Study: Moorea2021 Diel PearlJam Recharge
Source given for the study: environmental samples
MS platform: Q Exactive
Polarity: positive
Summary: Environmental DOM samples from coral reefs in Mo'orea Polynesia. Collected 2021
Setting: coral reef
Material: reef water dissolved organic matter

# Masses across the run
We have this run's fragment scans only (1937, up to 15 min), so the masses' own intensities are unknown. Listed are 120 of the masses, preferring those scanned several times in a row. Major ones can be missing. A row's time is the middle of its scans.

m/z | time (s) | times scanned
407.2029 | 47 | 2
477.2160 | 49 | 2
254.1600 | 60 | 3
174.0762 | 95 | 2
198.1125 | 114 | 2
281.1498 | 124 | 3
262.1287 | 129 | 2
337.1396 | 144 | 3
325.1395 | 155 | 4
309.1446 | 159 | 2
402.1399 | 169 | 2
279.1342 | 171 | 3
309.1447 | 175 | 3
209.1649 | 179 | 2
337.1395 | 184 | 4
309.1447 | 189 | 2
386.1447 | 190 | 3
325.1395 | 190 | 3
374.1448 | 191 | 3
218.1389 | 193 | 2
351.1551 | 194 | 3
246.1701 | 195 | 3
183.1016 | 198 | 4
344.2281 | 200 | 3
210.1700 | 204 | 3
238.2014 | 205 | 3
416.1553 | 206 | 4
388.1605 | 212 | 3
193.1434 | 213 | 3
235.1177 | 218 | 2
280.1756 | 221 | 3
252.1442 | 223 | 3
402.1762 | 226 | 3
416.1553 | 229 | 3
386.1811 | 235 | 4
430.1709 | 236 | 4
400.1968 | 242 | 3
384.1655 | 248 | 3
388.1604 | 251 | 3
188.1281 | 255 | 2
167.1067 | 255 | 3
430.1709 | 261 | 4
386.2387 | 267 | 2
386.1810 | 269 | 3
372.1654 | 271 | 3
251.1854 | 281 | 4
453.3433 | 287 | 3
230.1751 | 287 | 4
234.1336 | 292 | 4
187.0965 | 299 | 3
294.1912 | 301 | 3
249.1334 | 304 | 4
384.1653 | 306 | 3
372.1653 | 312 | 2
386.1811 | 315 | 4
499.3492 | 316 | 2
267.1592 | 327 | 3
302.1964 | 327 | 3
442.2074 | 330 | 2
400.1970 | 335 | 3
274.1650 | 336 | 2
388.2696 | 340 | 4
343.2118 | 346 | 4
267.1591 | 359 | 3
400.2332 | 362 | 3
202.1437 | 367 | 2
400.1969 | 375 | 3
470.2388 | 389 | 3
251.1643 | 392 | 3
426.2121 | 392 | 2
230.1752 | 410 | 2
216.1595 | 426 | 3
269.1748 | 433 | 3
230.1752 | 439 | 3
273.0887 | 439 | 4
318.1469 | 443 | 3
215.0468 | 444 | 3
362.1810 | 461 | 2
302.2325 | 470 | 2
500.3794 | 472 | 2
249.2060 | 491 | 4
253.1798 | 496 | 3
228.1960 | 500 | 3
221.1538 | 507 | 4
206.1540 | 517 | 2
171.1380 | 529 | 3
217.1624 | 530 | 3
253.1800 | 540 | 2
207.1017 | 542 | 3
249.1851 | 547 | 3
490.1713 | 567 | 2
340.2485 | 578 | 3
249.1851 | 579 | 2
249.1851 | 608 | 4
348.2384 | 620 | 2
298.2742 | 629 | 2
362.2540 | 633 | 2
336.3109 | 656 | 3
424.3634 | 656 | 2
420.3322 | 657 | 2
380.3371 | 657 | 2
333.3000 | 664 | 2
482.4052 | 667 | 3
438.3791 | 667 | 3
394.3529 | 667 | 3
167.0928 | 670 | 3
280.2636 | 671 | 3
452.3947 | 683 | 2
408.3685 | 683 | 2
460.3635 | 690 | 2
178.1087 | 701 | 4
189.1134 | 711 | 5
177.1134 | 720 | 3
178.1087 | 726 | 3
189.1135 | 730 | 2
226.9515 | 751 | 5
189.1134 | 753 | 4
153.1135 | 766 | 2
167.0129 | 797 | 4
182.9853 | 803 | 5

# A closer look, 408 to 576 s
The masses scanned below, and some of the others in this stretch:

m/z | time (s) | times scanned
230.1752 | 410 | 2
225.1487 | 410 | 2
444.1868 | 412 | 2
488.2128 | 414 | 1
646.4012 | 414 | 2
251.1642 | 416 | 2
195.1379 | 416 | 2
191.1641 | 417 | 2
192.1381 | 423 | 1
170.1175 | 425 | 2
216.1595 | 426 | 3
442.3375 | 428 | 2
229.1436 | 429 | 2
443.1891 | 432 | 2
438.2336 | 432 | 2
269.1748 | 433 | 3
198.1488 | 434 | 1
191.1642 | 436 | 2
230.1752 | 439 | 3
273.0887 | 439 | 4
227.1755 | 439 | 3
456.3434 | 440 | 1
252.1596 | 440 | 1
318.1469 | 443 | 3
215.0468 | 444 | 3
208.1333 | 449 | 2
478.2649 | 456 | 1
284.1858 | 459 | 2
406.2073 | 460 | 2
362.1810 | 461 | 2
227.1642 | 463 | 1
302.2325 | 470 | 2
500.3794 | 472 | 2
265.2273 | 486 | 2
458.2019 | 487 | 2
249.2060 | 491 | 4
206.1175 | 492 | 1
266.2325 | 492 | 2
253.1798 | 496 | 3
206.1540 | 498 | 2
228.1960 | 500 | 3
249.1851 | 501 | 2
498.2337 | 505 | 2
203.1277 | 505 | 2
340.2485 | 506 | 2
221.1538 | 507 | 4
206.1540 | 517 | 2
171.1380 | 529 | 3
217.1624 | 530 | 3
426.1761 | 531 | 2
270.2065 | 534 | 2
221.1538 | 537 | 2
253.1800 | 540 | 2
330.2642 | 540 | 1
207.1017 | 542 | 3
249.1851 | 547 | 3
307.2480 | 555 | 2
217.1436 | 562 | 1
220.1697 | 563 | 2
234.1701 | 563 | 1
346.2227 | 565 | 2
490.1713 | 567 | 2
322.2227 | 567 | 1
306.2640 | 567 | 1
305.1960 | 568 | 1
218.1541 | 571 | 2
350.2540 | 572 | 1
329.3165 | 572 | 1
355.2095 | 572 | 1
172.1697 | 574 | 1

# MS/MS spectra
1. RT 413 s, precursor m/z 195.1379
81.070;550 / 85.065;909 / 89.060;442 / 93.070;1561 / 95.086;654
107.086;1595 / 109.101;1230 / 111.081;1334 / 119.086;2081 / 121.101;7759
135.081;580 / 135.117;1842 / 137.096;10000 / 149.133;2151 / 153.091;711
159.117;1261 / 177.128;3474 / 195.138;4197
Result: Ion formula C12H19O2+; adduct and structure open.
Annotated peaks:
- 81.070 C6H9+
- 85.065 C5H9O+
- 93.070 C7H9+
- 95.086 C7H11+
- 107.086 C8H11+ (C4H8O2 lost)
- 109.101 C8H13+ (C4H6O2 lost)
- 111.081 C7H11O+ (C5H8O lost)
- 119.086 C9H11+ (C3H8O2 lost)
- 121.101 C9H13+ (C3H6O2 lost)
- 135.081 C9H11O+ (C3H8O lost)
- 135.117 C10H15+ (C2H4O2 lost)
- 137.096 C9H13O+ (C3H6O lost)
- 149.133 C11H17+ (CH2O2 lost)
- 153.091 C9H13O2+ (C3H6 lost)
- 159.117 C12H15+ (2 H2O lost)
- 177.128 C12H17O+ (H2O lost)
- 195.138 precursor

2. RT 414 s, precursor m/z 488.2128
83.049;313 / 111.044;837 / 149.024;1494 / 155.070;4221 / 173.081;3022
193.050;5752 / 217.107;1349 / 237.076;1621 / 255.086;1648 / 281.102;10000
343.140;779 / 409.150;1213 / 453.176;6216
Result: Likely formula C22H30O11 ([M+NH4]+, ion C22H34NO11+).
Annotated peaks:
- 111.044 C6H7O2+
- 149.024 C8H5O3+
- 155.070 C8H11O3+
- 173.081 C8H13O4+
- 193.050 C10H9O4+
- 217.107 C10H17O5+
- 237.076 C12H13O5+
- 255.086 C12H15O6+
- 281.102 C14H17O6+
- 343.140 C16H23O8+
- 409.150 C20H25O9+
- 453.176 C22H29O10+ (H2O + NH3 lost)

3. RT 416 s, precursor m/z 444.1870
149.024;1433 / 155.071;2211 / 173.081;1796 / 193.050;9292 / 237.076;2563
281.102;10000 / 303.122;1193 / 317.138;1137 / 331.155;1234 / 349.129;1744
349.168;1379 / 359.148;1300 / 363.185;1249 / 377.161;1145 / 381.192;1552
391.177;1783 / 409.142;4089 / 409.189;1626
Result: Likely formula C20H26O10 ([M+NH4]+, ion C20H30NO10+).
Annotated peaks:
- 149.024 C8H5O3+
- 155.071 C8H11O3+
- 173.081 C8H13O4+
- 193.050 C10H9O4+
- 237.076 C12H13O5+
- 281.102 C14H17O6+
- 303.122 C17H19O5+
- 317.138 C18H21O5+
- 331.155 C19H23O5+
- 349.129 C18H21O7+

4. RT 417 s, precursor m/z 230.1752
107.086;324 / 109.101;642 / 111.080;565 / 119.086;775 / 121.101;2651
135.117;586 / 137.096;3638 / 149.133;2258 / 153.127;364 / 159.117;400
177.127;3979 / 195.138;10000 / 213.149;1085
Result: Likely formula C12H20O3 ([M+NH4]+, ion C12H24NO3+). Likely class: Lactones.
Annotated peaks:
- 109.101 C8H13+
- 111.080 C7H11O+
- 119.086 C9H11+
- 121.101 C9H13+
- 135.117 C10H15+
- 137.096 C9H13O+
- 149.133 C11H17+
- 159.117 C12H15+
- 177.127 C12H17O+ (2 H2O + NH3 lost)
- 195.138 C12H19O2+ (H2O + NH3 lost)
- 213.149 C12H21O3+ (NH3 lost)

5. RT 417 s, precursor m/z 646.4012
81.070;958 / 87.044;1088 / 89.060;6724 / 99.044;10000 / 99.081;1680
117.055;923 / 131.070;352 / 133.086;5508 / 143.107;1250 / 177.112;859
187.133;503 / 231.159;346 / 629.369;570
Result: Likely formula C29H56O14 ([M+NH4]+, ion C29H60NO14+). Likely class: Carboxylic acids and derivatives.
Annotated peaks:
- 81.070 C6H9+
- 87.044 C4H7O2+
- 89.060 C4H9O2+
- 99.044 C5H7O2+
- 99.081 C6H11O+
- 117.055 C5H9O3+
- 133.086 C6H13O3+
- 143.107 C8H15O2+
- 177.112 C8H17O4+
- 187.133 C10H19O3+
Structure candidates for C29H56O14 [M+NH4]+, most likely first:
- C#CCOCCOCCOCCOCCOCCOCCOCCOCCOCCOCCOCCOCCOCCO, p=0.21
- something else, p=0.79

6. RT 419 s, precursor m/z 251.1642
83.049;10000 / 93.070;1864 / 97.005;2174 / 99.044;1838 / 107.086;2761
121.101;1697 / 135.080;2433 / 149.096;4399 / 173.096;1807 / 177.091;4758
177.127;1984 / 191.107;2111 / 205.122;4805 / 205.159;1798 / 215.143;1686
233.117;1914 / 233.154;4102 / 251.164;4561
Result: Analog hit: Walleminone | C=C1CC(O)C(O)C(C)C(=O)CC2C1CC2(C)C | [M+H-H2O]+ | delta +15.9949 | +O. Ion formula C15H23O3+. The link is tentative.
Annotated peaks:
- 83.049 C5H7O+
- 93.070 C7H9+
- 99.044 C5H7O2+
- 107.086 C8H11+
- 121.101 C9H13+
- 135.080 C9H11O+
- 149.096 C10H13O+
- 173.096 C12H13O+
- 177.091 C11H13O2+ (C4H10O lost)
- 177.127 C12H17O+ (C3H6O2 lost)
- 191.107 C12H15O2+ (C3H8O lost)
- 205.159 C14H21O+ (CH2O2 lost)
- 215.143 C15H19O+ (2 H2O lost)
- 233.154 C15H21O2+ (H2O lost)
- 251.164 precursor

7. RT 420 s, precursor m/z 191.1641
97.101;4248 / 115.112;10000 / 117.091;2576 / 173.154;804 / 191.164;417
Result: Likely formula C10H22O3 ([M+H]+, ion C10H23O3+). Likely class: Organooxygen compounds.
Annotated peaks:
- 97.101 C7H13+
- 115.112 C7H15O+ (C3H8O2 lost)
- 117.091 C6H13O2+ (C4H10O lost)
- 173.154 C10H21O2+ (H2O lost)
- 191.164 precursor
Structure candidates for C10H22O3 [M+H]+, most likely first:
- 1-(1-butoxypropan-2-yloxy)propan-2-ol, CCCCOCC(C)OCC(C)O, p=0.22
- something else, p=0.78

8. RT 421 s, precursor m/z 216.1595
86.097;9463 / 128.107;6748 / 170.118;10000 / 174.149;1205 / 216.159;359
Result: Best structure, with high confidence: Ethyl 3-(N-butylacetamido)propionate, CCCCN(CCC(=O)OCC)C(C)=O (C11H21NO3, [M+H]+). Likely class: Carboxylic acids and derivatives.
Annotated peaks:
- 86.097 C5H12N+
- 128.107 C7H14NO+ from *CN(CCCC)C(C)=O
- 170.118 C9H16NO2+ (C2H6O lost)
- 174.149 C9H20NO2+ (C2H2O lost)
- 216.159 precursor
Structure candidates for C11H21NO3 [M+H]+, most likely first:
- Ethyl 3-(N-butylacetamido)propionate, CCCCN(CCC(=O)OCC)C(C)=O, p=0.96
- something else, p=0.04

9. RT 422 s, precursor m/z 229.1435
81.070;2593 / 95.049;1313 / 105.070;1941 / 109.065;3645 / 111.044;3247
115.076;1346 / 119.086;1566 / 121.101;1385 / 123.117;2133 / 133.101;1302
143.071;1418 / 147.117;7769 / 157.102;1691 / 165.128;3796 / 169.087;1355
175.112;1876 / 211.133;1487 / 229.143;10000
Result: Ion formula C12H21O4+; adduct and structure open.
Annotated peaks:
- 81.070 C6H9+
- 95.049 C6H7O+
- 105.070 C8H9+
- 109.065 C7H9O+
- 111.044 C6H7O2+
- 115.076 C6H11O2+
- 119.086 C9H11+
- 121.101 C9H13+
- 123.117 C9H15+
- 133.101 C10H13+
- 143.071 C7H11O3+ (C5H10O lost)
- 147.117 C11H15+
- 157.102 C12H13+
- 165.128 C11H17O+ (CH2O2 + H2O lost)
- 169.087 C9H13O3+ (C3H8O lost)
- 175.112 C12H15O+ (3 H2O lost)
- 211.133 C12H19O3+ (H2O lost)
- 229.143 precursor

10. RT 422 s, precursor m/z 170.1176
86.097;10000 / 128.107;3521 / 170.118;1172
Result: Ion formula C9H16NO2+; adduct and structure open. May be an in-source fragment.
Annotated peaks:
- 86.097 C5H12N+ (C4H4O2 lost)
- 128.107 C7H14NO+ (C2H2O lost)
- 170.118 precursor

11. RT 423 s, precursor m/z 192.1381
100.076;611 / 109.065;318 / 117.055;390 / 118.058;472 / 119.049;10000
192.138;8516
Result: Ion formula C12H18NO+; adduct and structure open. Likely class: Benzene and substituted derivatives.
Annotated peaks:
- 100.076 C5H10NO+ (C7H8 lost)
- 119.049 C8H7O+ (C4H11N lost)
- 192.138 precursor

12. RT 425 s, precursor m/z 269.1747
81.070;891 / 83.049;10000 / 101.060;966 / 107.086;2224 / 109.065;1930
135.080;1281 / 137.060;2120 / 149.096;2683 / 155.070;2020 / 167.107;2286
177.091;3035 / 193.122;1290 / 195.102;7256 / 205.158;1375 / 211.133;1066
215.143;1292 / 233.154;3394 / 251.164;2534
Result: Likely formula C15H24O4 ([M+H]+, ion C15H25O4+).
Annotated peaks:
- 81.070 C6H9+
- 83.049 C5H7O+
- 101.060 C5H9O2+
- 107.086 C8H11+
- 109.065 C7H9O+
- 135.080 C9H11O+
- 137.060 C8H9O2+
- 149.096 C10H13O+
- 155.070 C8H11O3+
- 167.107 C10H15O2+
- 193.122 C12H17O2+ (C3H8O2 lost)
- 195.102 C11H15O3+ (C4H10O lost)
- 205.158 C14H21O+ (CH2O2 + H2O lost)
- 211.133 C12H19O3+ (C3H6O lost)
- 215.143 C15H19O+ (3 H2O lost)
- 233.154 C15H21O2+ (2 H2O lost)
- 251.164 C15H23O3+ (H2O lost)

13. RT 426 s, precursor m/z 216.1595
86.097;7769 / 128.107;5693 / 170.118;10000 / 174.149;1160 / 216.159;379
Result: Best structure, with high confidence: Ethyl 3-(N-butylacetamido)propionate, CCCCN(CCC(=O)OCC)C(C)=O (C11H21NO3, [M+H]+).
Annotated peaks:
- 86.097 C5H12N+
- 128.107 C7H14NO+ from *CN(CCCC)C(C)=O
- 170.118 C9H16NO2+ (C2H6O lost)
- 174.149 C9H20NO2+ (C2H2O lost)
- 216.159 precursor
Structure candidates for C11H21NO3 [M+H]+, most likely first:
- Ethyl 3-(N-butylacetamido)propionate, CCCCN(CCC(=O)OCC)C(C)=O, p=0.96
- something else, p=0.04

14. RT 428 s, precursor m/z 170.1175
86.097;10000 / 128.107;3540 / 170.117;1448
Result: Ion formula C9H16NO2+; adduct and structure open. May be an in-source fragment.
Annotated peaks:
- 86.097 C5H12N+ (C4H4O2 lost)
- 128.107 C7H14NO+ (C2H2O lost)
- 170.117 precursor

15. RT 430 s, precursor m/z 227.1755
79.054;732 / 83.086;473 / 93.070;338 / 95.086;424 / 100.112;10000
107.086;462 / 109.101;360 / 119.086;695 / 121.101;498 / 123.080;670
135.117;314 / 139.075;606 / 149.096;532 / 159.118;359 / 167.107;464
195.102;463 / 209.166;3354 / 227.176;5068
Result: Ion formula C12H23N2O2+; adduct and structure open.
Annotated peaks:
- 79.054 C6H7+
- 83.086 C6H11+
- 95.086 C7H11+
- 100.112 C6H14N+
- 107.086 C8H11+
- 119.086 C9H11+
- 121.101 C9H13+
- 123.080 C8H11O+
- 139.075 C8H11O2+ (C4H12N2 lost)
- 149.096 C10H13O+
- 167.107 C10H15O2+ (C2H8N2 lost)
- 209.166 C12H21N2O+ (H2O lost)
- 227.176 precursor

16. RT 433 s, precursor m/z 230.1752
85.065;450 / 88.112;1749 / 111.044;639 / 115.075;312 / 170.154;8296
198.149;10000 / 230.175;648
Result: Likely formula C12H23NO3 ([M+H]+, ion C12H24NO3+).
Annotated peaks:
- 85.065 C5H9O+
- 88.112 C5H14N+
- 111.044 C6H7O2+
- 170.154 C10H20NO+ (C2H4O2 lost)
- 198.149 C11H20NO2+ (CH4O lost)
- 230.175 precursor

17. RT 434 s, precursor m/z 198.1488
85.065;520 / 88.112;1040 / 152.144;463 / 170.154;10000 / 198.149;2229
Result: Ion formula C11H20NO2+; adduct and structure open. May be an in-source fragment.
Annotated peaks:
- 85.065 C5H9O+
- 88.112 C5H14N+
- 152.144 C10H18N+ (CH2O2 lost)
- 170.154 C10H20NO+ (CO lost)
- 198.149 precursor

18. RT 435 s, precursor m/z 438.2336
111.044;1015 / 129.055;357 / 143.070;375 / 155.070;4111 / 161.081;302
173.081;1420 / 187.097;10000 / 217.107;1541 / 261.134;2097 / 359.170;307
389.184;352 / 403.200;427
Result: Likely formula C19H32O10 ([M+NH4]+, ion C19H36NO10+). Likely class: Carboxylic acids and derivatives.
Annotated peaks:
- 111.044 C6H7O2+
- 155.070 C8H11O3+
- 173.081 C8H13O4+
- 187.097 C9H15O4+
- 217.107 C10H17O5+
- 261.134 C12H21O6+

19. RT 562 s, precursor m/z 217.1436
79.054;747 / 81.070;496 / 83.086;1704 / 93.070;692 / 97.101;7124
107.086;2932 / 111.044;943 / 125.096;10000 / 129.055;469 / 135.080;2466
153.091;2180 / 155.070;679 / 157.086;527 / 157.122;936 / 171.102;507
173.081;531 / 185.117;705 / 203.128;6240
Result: Likely Dimethyl azelate, COC(=O)CCCCCCCC(=O)OC (C11H20O4, [M+H]+). Likely class: Fatty Acyls.
Annotated peaks:
- 79.054 C6H7+
- 81.070 C6H9+
- 83.086 C6H11+
- 93.070 C7H9+
- 97.101 C7H13+
- 107.086 C8H11+
- 111.044 C6H7O2+
- 125.096 C8H13O+ (C3H8O3 lost)
- 129.055 C6H9O3+ (C5H12O lost)
- 135.080 C9H11O+
- 153.091 C9H13O2+
- 155.070 C8H11O3+
- 157.086 C8H13O3+ (C3H8O lost)
- 157.122 C9H17O2+ from *CCCCCCCC(=O)OC
- 171.102 C9H15O3+ (C2H6O lost)
- 173.081 C8H13O4+ (C3H8 lost)
- 185.117 C10H17O3+ (CH4O lost)
- 203.128 C10H19O4+ (CH2 lost)
Structure candidates for C11H20O4 [M+H]+, most likely first:
- Dimethyl azelate, COC(=O)CCCCCCCC(=O)OC, p=0.71
- 10-Methoxy-10-oxodecanoic acid, COC(=O)CCCCCCCCC(=O)O, p=0.04
- something else, p=0.25

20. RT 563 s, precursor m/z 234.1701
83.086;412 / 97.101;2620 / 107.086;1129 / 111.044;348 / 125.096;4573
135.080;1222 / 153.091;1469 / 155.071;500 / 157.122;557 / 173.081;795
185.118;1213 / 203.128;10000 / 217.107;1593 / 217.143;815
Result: Comes out with scan 19, and the two masses fit one molecule, C11H20O4, as [M+H]+ there and [M+NH4]+ here. [M+NH4]+ of C11H20O4; best candidate, uncertain: Dimethyl azelate, COC(=O)CCCCCCCC(=O)OC.
Annotated peaks:
- 83.086 C6H11+
- 97.101 C7H13+
- 107.086 C8H11+
- 125.096 C8H13O+
- 135.080 C9H11O+
- 153.091 C9H13O2+
- 157.122 C9H17O2+ (C2H7NO2 lost)
- 185.118 C10H17O3+
- 203.128 C10H19O4+ (CH5N lost)
- 217.143 C11H21O4+ (NH3 lost)
Structure candidates for C11H20O4 [M+NH4]+, most likely first:
- Dimethyl azelate, COC(=O)CCCCCCCC(=O)OC, p=0.51
- 10-Methoxy-10-oxodecanoic acid, COC(=O)CCCCCCCCC(=O)O, p=0.06
- something else, p=0.43

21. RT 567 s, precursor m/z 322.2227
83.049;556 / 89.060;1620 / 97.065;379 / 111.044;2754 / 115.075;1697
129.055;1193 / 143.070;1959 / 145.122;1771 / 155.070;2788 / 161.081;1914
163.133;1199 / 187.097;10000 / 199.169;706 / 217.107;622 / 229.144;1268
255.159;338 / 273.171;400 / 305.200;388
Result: Ion formula C15H32NO6+; adduct and structure open.
Annotated peaks:
- 83.049 C5H7O+
- 89.060 C4H9O2+
- 111.044 C6H7O2+
- 115.075 C6H11O2+
- 129.055 C6H9O3+
- 143.070 C7H11O3+
- 145.122 C8H17O2+
- 155.070 C8H11O3+
- 161.081 C7H13O4+
- 163.133 C8H19O3+
- 199.169 C12H23O2+
- 229.144 C12H21O4+
- 273.171 C14H25O5+

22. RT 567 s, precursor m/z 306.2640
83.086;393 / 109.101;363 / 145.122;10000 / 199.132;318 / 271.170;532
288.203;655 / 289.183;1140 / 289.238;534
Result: Best ion formula, uncertain: C16H36NO4+.
Annotated peaks:
- 145.122 C8H17O2+
- 289.238 C16H33O4+ (NH3 lost)

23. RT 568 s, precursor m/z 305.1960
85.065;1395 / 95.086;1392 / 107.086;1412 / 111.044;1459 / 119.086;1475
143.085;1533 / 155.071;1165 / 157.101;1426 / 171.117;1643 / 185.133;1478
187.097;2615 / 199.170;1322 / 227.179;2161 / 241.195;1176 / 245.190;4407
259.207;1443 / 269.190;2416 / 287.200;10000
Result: Ion formula C15H29O6+; adduct and structure open. A better scan would help confirm this.

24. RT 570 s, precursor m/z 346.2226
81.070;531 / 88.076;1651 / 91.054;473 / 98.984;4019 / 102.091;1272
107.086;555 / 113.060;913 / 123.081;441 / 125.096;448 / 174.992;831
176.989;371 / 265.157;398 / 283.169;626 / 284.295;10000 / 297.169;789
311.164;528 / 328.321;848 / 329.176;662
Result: Ion formula C17H32NO6+; adduct and structure open. A better scan would help confirm this.

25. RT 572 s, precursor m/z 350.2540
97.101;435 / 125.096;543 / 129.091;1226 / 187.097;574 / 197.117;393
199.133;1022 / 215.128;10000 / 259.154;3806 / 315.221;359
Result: Ion formula C17H36NO6+; adduct and structure open. Much of the strong signal is not assigned to this ion.

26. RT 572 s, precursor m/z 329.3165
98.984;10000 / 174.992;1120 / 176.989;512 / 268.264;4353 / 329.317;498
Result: Likely formula C19H40N2O2 ([M+H]+, ion C19H41N2O2+). Much of the strong signal is not assigned to this ion.

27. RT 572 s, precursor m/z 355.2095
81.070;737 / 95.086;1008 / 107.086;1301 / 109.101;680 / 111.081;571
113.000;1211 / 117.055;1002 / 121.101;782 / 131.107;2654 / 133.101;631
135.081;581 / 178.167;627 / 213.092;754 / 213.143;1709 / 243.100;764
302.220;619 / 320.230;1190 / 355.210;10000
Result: Best ion formula, uncertain: C17H32NaO6+. This ion alone may not settle the call.
Annotated peaks:
- 81.070 C6H9+
- 95.086 C7H11+
- 107.086 C8H11+
- 109.101 C8H13+
- 111.081 C7H11O+
- 117.055 C5H9O3+
- 121.101 C9H13+
- 131.107 C7H15O2+
- 133.101 C10H13+
- 135.081 C9H11O+
- 355.210 precursor

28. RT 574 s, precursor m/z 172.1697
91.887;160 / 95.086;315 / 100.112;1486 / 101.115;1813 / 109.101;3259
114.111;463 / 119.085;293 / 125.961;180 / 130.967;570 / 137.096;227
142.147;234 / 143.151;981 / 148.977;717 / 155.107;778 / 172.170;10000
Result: Likely formula C10H21NO ([M+H]+, ion C10H22NO+).

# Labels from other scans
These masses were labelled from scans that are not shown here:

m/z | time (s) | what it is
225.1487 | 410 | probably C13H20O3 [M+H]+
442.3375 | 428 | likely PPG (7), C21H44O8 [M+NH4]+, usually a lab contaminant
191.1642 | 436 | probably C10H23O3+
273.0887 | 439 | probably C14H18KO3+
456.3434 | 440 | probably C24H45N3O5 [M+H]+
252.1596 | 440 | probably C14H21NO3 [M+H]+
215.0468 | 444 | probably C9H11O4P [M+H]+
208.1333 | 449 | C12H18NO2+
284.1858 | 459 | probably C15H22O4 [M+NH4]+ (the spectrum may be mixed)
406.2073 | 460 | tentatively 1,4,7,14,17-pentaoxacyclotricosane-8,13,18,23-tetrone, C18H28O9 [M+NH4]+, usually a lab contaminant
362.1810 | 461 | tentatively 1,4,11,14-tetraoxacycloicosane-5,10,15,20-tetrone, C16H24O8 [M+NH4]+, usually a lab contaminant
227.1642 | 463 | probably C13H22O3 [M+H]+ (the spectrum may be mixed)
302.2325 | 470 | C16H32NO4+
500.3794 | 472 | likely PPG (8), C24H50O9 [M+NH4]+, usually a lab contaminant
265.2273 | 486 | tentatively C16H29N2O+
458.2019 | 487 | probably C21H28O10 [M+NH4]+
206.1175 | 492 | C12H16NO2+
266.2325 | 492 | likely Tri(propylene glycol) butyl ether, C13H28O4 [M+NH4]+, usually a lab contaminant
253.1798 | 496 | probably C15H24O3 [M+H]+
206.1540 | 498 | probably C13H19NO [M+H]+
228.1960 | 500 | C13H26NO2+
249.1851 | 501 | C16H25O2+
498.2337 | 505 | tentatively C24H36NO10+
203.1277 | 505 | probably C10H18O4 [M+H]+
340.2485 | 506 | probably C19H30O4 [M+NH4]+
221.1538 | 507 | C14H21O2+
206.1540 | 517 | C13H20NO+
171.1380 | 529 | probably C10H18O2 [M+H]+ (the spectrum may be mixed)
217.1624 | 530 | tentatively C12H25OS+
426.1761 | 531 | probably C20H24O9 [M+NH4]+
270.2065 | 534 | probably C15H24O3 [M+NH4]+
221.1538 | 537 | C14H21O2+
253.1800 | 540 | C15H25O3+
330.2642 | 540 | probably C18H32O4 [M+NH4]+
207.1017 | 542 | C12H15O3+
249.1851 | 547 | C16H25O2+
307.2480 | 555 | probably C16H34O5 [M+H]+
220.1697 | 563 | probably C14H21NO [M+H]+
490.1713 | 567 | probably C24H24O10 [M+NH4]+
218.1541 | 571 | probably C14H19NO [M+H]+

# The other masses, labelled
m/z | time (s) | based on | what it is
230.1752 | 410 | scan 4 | probably C12H20O3 [M+NH4]+
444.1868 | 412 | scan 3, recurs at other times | probably C20H26O10 [M+NH4]+ (perhaps background, or a peak's tail)
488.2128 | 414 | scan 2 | probably C22H30O11 [M+NH4]+
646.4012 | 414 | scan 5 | probably C29H56O14 [M+NH4]+, in a PEG-type series, so probably a contaminant
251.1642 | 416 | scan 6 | C15H23O3+
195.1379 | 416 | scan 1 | C12H19O2+
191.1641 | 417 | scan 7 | probably C10H22O3 [M+H]+
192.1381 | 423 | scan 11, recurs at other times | C12H18NO+ (perhaps background, or a peak's tail)
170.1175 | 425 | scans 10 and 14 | C9H16NO2+
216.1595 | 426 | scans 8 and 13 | Ethyl 3-(N-butylacetamido)propionate, C11H21NO3 [M+H]+
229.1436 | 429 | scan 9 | C12H21O4+
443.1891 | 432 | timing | probably [M+Na]+ of the molecule that gives 438.2336 (C19H32O10)
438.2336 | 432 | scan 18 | probably C19H32O10 [M+NH4]+
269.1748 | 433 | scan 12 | probably C15H24O4 [M+H]+
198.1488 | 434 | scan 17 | C11H20NO2+
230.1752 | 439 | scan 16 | probably C12H23NO3 [M+H]+
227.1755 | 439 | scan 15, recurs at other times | C12H23N2O2+ (perhaps background, or a peak's tail)
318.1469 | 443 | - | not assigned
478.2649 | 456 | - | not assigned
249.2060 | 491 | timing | probably [M+H]+ of the molecule that gives 266.2325 (likely Tri(propylene glycol) butyl ether), usually a lab contaminant
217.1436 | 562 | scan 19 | likely Dimethyl azelate, C11H20O4 [M+H]+
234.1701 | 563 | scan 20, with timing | probably [M+NH4]+ of the molecule that gives 217.1436 (likely Dimethyl azelate)
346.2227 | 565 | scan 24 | probably C17H32NO6+
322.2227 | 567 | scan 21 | C15H32NO6+
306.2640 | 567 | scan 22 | tentatively C16H36NO4+
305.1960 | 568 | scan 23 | probably C15H29O6+
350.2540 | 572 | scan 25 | probably C17H36NO6+ (the spectrum may be mixed)
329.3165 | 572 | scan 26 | probably C19H40N2O2 [M+H]+ (the spectrum may be mixed)
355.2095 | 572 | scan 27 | tentatively C17H32NaO6+
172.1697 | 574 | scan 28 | probably C10H21NO [M+H]+

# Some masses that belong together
- At 432 s, 2 masses probably come from one molecule, C19H32O10: 438.2336 [M+NH4]+ and 443.1891 [M+Na]+.
- At 492 s, 2 masses probably come from one molecule, likely Tri(propylene glycol) butyl ether (C13H28O4), usually a lab contaminant: 266.2325 [M+NH4]+ and 249.2060 [M+H]+.
- At 562 s, 2 masses probably come from one molecule, likely Dimethyl azelate (C11H20O4): 217.1436 [M+H]+ and 234.1701 [M+NH4]+.